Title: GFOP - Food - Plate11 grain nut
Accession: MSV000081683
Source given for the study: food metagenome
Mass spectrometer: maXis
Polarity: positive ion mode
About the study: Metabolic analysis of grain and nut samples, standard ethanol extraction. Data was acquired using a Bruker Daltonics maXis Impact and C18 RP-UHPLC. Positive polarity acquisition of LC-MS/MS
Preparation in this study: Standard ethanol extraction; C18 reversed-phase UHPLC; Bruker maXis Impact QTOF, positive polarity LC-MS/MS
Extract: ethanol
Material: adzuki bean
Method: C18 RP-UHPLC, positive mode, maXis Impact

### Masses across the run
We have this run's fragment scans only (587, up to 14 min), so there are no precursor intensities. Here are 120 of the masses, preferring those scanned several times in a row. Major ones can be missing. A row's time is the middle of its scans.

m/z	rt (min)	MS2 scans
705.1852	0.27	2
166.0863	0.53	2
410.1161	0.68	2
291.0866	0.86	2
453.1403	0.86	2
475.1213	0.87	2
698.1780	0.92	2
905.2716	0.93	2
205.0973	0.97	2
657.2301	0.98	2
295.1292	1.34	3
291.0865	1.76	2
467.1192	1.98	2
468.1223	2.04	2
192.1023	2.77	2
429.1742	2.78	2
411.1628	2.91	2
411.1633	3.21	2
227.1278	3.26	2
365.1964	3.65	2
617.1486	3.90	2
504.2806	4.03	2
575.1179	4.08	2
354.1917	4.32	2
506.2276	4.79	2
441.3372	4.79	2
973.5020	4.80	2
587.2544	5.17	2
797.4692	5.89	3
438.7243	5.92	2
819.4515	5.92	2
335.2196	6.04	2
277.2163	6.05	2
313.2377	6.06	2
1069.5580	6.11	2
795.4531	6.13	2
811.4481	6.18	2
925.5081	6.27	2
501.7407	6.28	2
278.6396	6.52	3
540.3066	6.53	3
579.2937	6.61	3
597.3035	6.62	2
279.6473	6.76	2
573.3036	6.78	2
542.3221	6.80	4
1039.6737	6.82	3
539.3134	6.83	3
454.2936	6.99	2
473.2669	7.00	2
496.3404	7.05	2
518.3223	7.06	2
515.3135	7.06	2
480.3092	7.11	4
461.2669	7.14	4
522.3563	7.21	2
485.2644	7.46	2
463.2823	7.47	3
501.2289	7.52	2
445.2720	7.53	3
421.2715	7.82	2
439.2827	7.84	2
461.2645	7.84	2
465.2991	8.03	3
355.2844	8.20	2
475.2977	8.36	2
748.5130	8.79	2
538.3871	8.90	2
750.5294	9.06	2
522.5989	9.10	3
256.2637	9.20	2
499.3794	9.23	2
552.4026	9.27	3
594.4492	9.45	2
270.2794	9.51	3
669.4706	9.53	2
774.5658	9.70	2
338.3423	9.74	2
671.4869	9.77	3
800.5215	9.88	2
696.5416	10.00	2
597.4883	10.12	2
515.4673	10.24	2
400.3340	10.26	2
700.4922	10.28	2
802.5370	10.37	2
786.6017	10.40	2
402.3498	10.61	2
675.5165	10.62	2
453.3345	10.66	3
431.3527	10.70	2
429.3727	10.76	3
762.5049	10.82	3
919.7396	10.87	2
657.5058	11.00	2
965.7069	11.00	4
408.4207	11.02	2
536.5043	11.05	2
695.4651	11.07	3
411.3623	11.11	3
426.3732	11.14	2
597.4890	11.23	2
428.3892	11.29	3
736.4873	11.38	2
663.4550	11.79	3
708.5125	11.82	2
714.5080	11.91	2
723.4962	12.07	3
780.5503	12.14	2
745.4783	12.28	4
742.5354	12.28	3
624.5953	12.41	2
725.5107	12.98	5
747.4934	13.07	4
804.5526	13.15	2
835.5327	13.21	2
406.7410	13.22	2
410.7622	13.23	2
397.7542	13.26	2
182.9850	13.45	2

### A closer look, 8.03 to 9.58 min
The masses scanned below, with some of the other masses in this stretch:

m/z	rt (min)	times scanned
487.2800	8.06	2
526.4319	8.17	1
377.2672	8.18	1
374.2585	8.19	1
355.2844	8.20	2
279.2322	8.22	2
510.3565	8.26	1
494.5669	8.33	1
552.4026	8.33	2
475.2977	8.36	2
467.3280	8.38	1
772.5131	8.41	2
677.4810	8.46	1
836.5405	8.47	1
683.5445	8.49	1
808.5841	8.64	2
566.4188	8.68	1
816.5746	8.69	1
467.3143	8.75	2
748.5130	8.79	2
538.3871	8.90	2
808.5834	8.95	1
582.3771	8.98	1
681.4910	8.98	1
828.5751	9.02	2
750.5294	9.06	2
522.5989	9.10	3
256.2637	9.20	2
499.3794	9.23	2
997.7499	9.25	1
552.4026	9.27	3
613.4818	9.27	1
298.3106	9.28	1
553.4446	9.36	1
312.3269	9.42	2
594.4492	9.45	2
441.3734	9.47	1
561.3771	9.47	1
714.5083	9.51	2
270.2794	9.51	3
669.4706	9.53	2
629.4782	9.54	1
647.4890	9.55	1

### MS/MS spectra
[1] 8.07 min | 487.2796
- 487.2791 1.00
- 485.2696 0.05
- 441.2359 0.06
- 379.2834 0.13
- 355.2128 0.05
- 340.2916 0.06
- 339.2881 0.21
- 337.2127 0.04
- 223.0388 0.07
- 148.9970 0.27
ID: Likely formula C23H45O7P ([M+Na]+, ion C23H45NaO7P+).

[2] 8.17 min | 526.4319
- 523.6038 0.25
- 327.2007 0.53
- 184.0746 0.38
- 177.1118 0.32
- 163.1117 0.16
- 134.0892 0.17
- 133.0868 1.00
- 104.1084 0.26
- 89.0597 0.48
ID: Fragments with one fitting formula: 163.1117 C11H15O+, 89.0597 C4H9O2+. Commonly read as 89.0597 (polyethylene glycol unit), though other structures fit. No formula scored well. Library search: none.

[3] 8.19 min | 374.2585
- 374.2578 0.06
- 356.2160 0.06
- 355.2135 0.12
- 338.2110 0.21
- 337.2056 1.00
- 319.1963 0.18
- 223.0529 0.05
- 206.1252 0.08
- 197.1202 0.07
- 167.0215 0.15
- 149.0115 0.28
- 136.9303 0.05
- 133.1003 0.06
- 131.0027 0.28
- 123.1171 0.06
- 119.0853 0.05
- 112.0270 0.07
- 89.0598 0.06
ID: Fragments with one fitting formula: 123.1171 C9H15+, 89.0598 C4H9O2+. No formula scored well. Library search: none.

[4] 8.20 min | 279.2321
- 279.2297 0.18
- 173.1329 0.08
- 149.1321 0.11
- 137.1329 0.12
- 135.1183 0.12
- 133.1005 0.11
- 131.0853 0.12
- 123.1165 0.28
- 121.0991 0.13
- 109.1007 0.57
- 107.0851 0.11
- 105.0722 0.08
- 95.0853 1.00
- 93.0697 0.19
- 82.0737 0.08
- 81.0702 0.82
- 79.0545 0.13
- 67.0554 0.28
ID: Probably FA 18:3, C18H30O2, as [M+H]+.
Peak assignments:
  279.2297 precursor
  149.1321 C11H17+
  137.1329 C10H17+
  133.1005 C10H13+
  131.0853 C10H11+
  123.1165 C9H15+
  109.1007 C8H13+
  107.0851 C8H11+
  95.0853 C7H11+
  93.0697 C7H9+
  81.0702 C6H9+
  79.0545 C6H7+

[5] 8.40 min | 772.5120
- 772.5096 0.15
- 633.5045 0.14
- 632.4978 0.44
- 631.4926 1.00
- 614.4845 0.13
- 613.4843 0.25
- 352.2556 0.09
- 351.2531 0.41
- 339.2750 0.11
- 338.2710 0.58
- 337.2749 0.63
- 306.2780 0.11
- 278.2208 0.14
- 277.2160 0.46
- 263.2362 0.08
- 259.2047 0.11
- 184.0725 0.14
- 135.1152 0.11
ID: Precursor loses C2H8NO4P to 631.4926. No formula scored well. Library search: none.

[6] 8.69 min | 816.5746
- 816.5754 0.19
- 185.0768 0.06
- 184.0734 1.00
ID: Probably PC 36:3;O2, C44H82NO10P, as [M+H]+.
Peak assignments:
  816.5754 precursor
  184.0734 C5H15NO4P+

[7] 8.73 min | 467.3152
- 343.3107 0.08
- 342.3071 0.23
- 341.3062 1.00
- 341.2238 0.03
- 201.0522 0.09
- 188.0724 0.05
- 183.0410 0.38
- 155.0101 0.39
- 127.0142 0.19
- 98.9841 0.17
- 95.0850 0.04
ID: Likely formula C23H47O7P ([M+H]+, ion C23H48O7P+).

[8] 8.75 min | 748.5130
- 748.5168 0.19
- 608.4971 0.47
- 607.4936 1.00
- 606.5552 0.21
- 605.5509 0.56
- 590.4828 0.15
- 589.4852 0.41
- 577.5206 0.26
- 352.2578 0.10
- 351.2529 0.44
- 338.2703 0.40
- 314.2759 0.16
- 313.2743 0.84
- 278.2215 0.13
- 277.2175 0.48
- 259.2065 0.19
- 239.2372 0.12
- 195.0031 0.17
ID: Tentative composition C39H75NO10P+.

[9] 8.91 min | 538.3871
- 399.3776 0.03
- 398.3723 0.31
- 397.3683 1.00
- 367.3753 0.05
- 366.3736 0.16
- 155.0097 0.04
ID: Level 3: LPE 22:0 | C27H56NO7P | [M+H]+. Branching and the place of the chain on the backbone are not determined.
Peak assignments:
  397.3683 C25H49O3+
  366.3736 C24H48NO+

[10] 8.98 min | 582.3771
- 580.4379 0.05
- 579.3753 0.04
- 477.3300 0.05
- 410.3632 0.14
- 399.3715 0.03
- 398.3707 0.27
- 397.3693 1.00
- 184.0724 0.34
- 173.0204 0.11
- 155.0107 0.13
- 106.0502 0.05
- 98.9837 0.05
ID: Composition C28H57NO9P+; not identified further.

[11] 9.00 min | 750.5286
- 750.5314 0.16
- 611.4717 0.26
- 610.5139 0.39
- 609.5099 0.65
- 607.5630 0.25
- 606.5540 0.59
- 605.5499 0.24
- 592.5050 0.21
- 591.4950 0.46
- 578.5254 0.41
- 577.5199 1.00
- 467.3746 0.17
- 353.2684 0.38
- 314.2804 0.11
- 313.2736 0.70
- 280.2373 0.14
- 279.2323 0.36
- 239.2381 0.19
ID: Composition C39H77NO10P+; not identified further.
Peak assignments:
  750.5314 precursor
  609.5099 C37H69O6+
  592.5050 C33H71NO5P+
  577.5199 C37H69O4+
  353.2684 C21H37O4+
  313.2736 C19H37O3+
  279.2323 C18H31O2+

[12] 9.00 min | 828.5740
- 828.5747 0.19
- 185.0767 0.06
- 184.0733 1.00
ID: Tentative composition C45H83NO10P+.
Peak assignments:
  828.5747 precursor
  184.0733 C5H15NO4P+

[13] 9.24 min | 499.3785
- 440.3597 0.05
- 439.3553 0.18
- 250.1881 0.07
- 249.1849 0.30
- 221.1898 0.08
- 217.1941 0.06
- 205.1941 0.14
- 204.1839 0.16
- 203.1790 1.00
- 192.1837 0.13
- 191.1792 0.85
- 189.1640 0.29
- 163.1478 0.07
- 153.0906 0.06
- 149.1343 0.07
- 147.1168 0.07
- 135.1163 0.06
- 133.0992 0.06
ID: Composition C32H51O4+; not identified further.
Peak assignments:
  249.1849 C16H25O2+
  221.1898 C15H25O+
  217.1941 C16H25+
  205.1941 C15H25+
  203.1790 C15H23+
  191.1792 C14H23+
  189.1640 C14H21+
  163.1478 C12H19+
  153.0906 C9H13O2+
  147.1168 C11H15+
  135.1163 C10H15+

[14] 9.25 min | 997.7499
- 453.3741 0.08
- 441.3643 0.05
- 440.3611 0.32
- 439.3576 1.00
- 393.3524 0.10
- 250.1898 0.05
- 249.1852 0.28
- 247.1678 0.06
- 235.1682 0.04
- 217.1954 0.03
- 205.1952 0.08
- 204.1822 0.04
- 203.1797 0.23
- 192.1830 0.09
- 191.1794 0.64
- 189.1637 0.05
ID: Likely formula C32H50O4 ([2M+H]+, ion C64H101O8+). This ion alone may not settle the call.
Peak assignments:
  439.3576 C30H47O2+
  393.3524 C29H45+
  249.1852 C16H25O2+
  205.1952 C15H25+
  203.1797 C15H23+
  191.1794 C14H23+
  189.1637 C14H21+

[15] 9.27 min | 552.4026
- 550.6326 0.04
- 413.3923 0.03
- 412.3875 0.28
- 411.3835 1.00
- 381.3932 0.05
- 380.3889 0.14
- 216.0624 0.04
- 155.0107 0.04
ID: [M+H]+ of LPE 23:0, C28H58NO7P (rule-based lipid annotation). The spectrum gives chain length, not branching or attachment site.
Peak assignments:
  411.3835 C26H51O3+
  380.3889 C25H50NO+

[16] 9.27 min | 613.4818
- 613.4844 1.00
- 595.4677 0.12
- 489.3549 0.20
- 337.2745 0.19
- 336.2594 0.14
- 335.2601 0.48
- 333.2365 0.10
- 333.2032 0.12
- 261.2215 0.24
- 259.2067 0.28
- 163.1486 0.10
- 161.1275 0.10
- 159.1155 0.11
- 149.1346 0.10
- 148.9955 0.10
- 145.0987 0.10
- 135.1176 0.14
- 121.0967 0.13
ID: Composition C39H65O5+; not identified further. A better scan would help confirm this.

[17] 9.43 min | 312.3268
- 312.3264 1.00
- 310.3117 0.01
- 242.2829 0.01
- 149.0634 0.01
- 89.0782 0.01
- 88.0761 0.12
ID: Likely formula C20H41NO ([M+H]+, ion C20H42NO+).
Chance of each structure for C20H41NO [M+H]+:
  N-hexadecylbutanamide, CCCCCCCCCCCCCCCCNC(=O)CCC: 0.15
  N-hexadecyl-2-methylpropanamide, CCCCCCCCCCCCCCCCNC(=O)C(C)C: 0.06
  4-hexadecylmorpholine, CCCCCCCCCCCCCCCCN1CCOCC1: 0.04
  none of these: 0.75
Peak assignments:
  312.3264 precursor
  88.0761 C4H10NO+

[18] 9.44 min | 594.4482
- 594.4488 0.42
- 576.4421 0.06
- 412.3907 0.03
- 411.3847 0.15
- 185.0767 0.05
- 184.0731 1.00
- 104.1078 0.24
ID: Lipid: LPC 23:0 (C31H64NO7P, [M+H]+). The spectrum gives chain length, not branching or attachment site.
Peak assignments:
  594.4488 precursor
  411.3847 C29H49N+•
  184.0731 C5H15NO4P+
  104.1078 C5H14NO+

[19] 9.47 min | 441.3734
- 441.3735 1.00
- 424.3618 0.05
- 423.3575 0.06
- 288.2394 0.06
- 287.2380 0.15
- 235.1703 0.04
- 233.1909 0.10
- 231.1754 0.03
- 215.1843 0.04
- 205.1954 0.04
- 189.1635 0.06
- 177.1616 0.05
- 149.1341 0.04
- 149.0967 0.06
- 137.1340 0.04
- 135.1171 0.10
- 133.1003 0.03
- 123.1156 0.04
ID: Tentative composition C30H49O2+. This spectrum alone may not be enough to confirm it.

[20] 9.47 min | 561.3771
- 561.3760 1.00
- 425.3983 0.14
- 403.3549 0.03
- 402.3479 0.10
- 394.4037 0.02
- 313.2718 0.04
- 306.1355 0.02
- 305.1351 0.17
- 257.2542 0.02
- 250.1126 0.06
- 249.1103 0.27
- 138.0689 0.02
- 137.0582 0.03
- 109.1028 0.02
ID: Tentative composition C31H54NaO7+. This ion alone may not settle the call.
Peak assignments:
  561.3760 precursor
  425.3983 C27H53O3+
  403.3549 C25H48NaO2+
  305.1351 C15H22NaO5+
  249.1103 C12H18NaO4+
  137.0582 C6H10NaO2+

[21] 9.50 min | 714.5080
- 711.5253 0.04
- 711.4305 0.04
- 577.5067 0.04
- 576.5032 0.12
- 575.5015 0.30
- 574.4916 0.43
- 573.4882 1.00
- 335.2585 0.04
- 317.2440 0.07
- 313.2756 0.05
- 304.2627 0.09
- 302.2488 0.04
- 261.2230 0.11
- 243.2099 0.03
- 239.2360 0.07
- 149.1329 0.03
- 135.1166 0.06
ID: [M+H]+ of PE 34:3, C39H72NO8P (rule-based lipid annotation). Sum composition; the individual chains are not resolved.
Peak assignments:
  575.5015 C37H67O4+
  573.4882 C37H65O4+
  335.2585 C21H35O3+
  304.2627 C20H34NO+
  239.2360 C16H31O+
  135.1166 C10H15+

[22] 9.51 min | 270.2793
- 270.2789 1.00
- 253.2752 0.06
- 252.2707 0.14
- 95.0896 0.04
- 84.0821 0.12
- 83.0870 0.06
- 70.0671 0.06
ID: Composition C17H36NO+; not identified further. A better scan would help confirm this.

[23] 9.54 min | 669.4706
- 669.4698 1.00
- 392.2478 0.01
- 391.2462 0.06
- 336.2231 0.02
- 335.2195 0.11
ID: Tentative composition C39H66NaO7+.
Peak assignments:
  669.4698 precursor
  391.2462 C21H36NaO5+
  335.2195 C18H32NaO4+

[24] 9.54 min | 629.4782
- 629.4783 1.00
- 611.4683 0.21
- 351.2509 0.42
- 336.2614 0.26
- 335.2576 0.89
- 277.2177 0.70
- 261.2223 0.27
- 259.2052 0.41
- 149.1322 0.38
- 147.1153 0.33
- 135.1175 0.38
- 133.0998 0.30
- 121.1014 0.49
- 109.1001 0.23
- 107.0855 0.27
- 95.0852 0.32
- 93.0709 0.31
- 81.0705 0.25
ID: Likely formula C39H64O6 ([M+H]+, ion C39H65O6+).
Peak assignments:
  629.4783 precursor
  611.4683 C39H63O5+
  335.2576 C21H35O3+
  259.2052 C18H27O+
  149.1322 C11H17+
  135.1175 C10H15+
  121.1014 C9H13+
  107.0855 C8H11+
  95.0852 C7H11+
  81.0705 C6H9+

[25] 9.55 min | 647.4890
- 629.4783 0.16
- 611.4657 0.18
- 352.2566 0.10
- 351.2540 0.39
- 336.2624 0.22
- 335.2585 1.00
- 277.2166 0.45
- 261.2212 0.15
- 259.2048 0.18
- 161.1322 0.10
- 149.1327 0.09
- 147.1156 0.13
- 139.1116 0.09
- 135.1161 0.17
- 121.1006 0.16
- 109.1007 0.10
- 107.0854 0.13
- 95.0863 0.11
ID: Tentative composition C39H67O7+.
Peak assignments:
  629.4783 C39H65O6+
  611.4657 C39H63O5+
  335.2585 C21H35O3+
  277.2166 C18H29O2+
  261.2212 C18H29O+
  259.2048 C18H27O+
  161.1322 C12H17+
  149.1327 C11H17+
  139.1116 C9H15O+
  135.1161 C10H15+
  121.1006 C9H13+
  109.1007 C8H13+
  107.0854 C8H11+
  95.0863 C7H11+

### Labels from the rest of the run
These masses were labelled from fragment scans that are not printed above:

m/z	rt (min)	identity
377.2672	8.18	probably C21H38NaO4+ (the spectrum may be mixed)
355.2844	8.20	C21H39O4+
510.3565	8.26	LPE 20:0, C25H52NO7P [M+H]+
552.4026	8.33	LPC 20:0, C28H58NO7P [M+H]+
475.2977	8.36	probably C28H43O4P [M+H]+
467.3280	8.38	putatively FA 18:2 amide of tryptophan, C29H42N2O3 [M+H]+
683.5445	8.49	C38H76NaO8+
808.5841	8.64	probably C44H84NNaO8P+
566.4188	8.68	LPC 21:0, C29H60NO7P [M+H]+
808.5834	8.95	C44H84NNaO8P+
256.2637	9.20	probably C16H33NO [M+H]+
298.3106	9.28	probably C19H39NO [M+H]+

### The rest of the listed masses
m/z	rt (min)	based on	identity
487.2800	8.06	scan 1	probably C23H45O7P [M+Na]+
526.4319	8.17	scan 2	not assigned
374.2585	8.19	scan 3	not assigned
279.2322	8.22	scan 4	likely FA 18:3, C18H30O2 [M+H]+
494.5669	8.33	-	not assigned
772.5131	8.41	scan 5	not assigned
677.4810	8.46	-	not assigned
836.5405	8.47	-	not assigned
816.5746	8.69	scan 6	likely PC 36:3;O2, C44H82NO10P [M+H]+
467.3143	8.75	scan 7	probably C23H47O7P [M+H]+
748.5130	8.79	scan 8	tentatively C39H75NO10P+
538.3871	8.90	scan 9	LPE 22:0, C27H56NO7P [M+H]+
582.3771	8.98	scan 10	probably C28H57NO9P+
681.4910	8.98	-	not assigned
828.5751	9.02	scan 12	tentatively C45H83NO10P+
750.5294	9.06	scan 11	C39H77NO10P+
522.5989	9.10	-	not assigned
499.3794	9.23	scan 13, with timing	probably [M+H]+ of the molecule that gives 997.7499 (C32H50O4)
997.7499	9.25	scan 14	probably C32H50O4 [2M+H]+
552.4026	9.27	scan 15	LPE 23:0, C28H58NO7P [M+H]+
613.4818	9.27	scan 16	probably C39H65O5+
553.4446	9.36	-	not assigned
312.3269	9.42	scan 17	probably C20H41NO [M+H]+
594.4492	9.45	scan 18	LPC 23:0, C31H64NO7P [M+H]+
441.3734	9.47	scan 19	tentatively C30H49O2+
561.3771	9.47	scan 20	tentatively C31H54NaO7+
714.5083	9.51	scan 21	PE 34:3, C39H72NO8P [M+H]+
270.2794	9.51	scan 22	probably C17H36NO+
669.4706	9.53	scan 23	tentatively C39H66NaO7+
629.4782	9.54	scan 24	probably C39H64O6 [M+H]+
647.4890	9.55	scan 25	tentatively C39H67O7+

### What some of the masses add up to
- At 9.25 min, 2 masses probably come from one molecule, C32H50O4: 997.7499 [2M+H]+ and 499.3794 [M+H]+.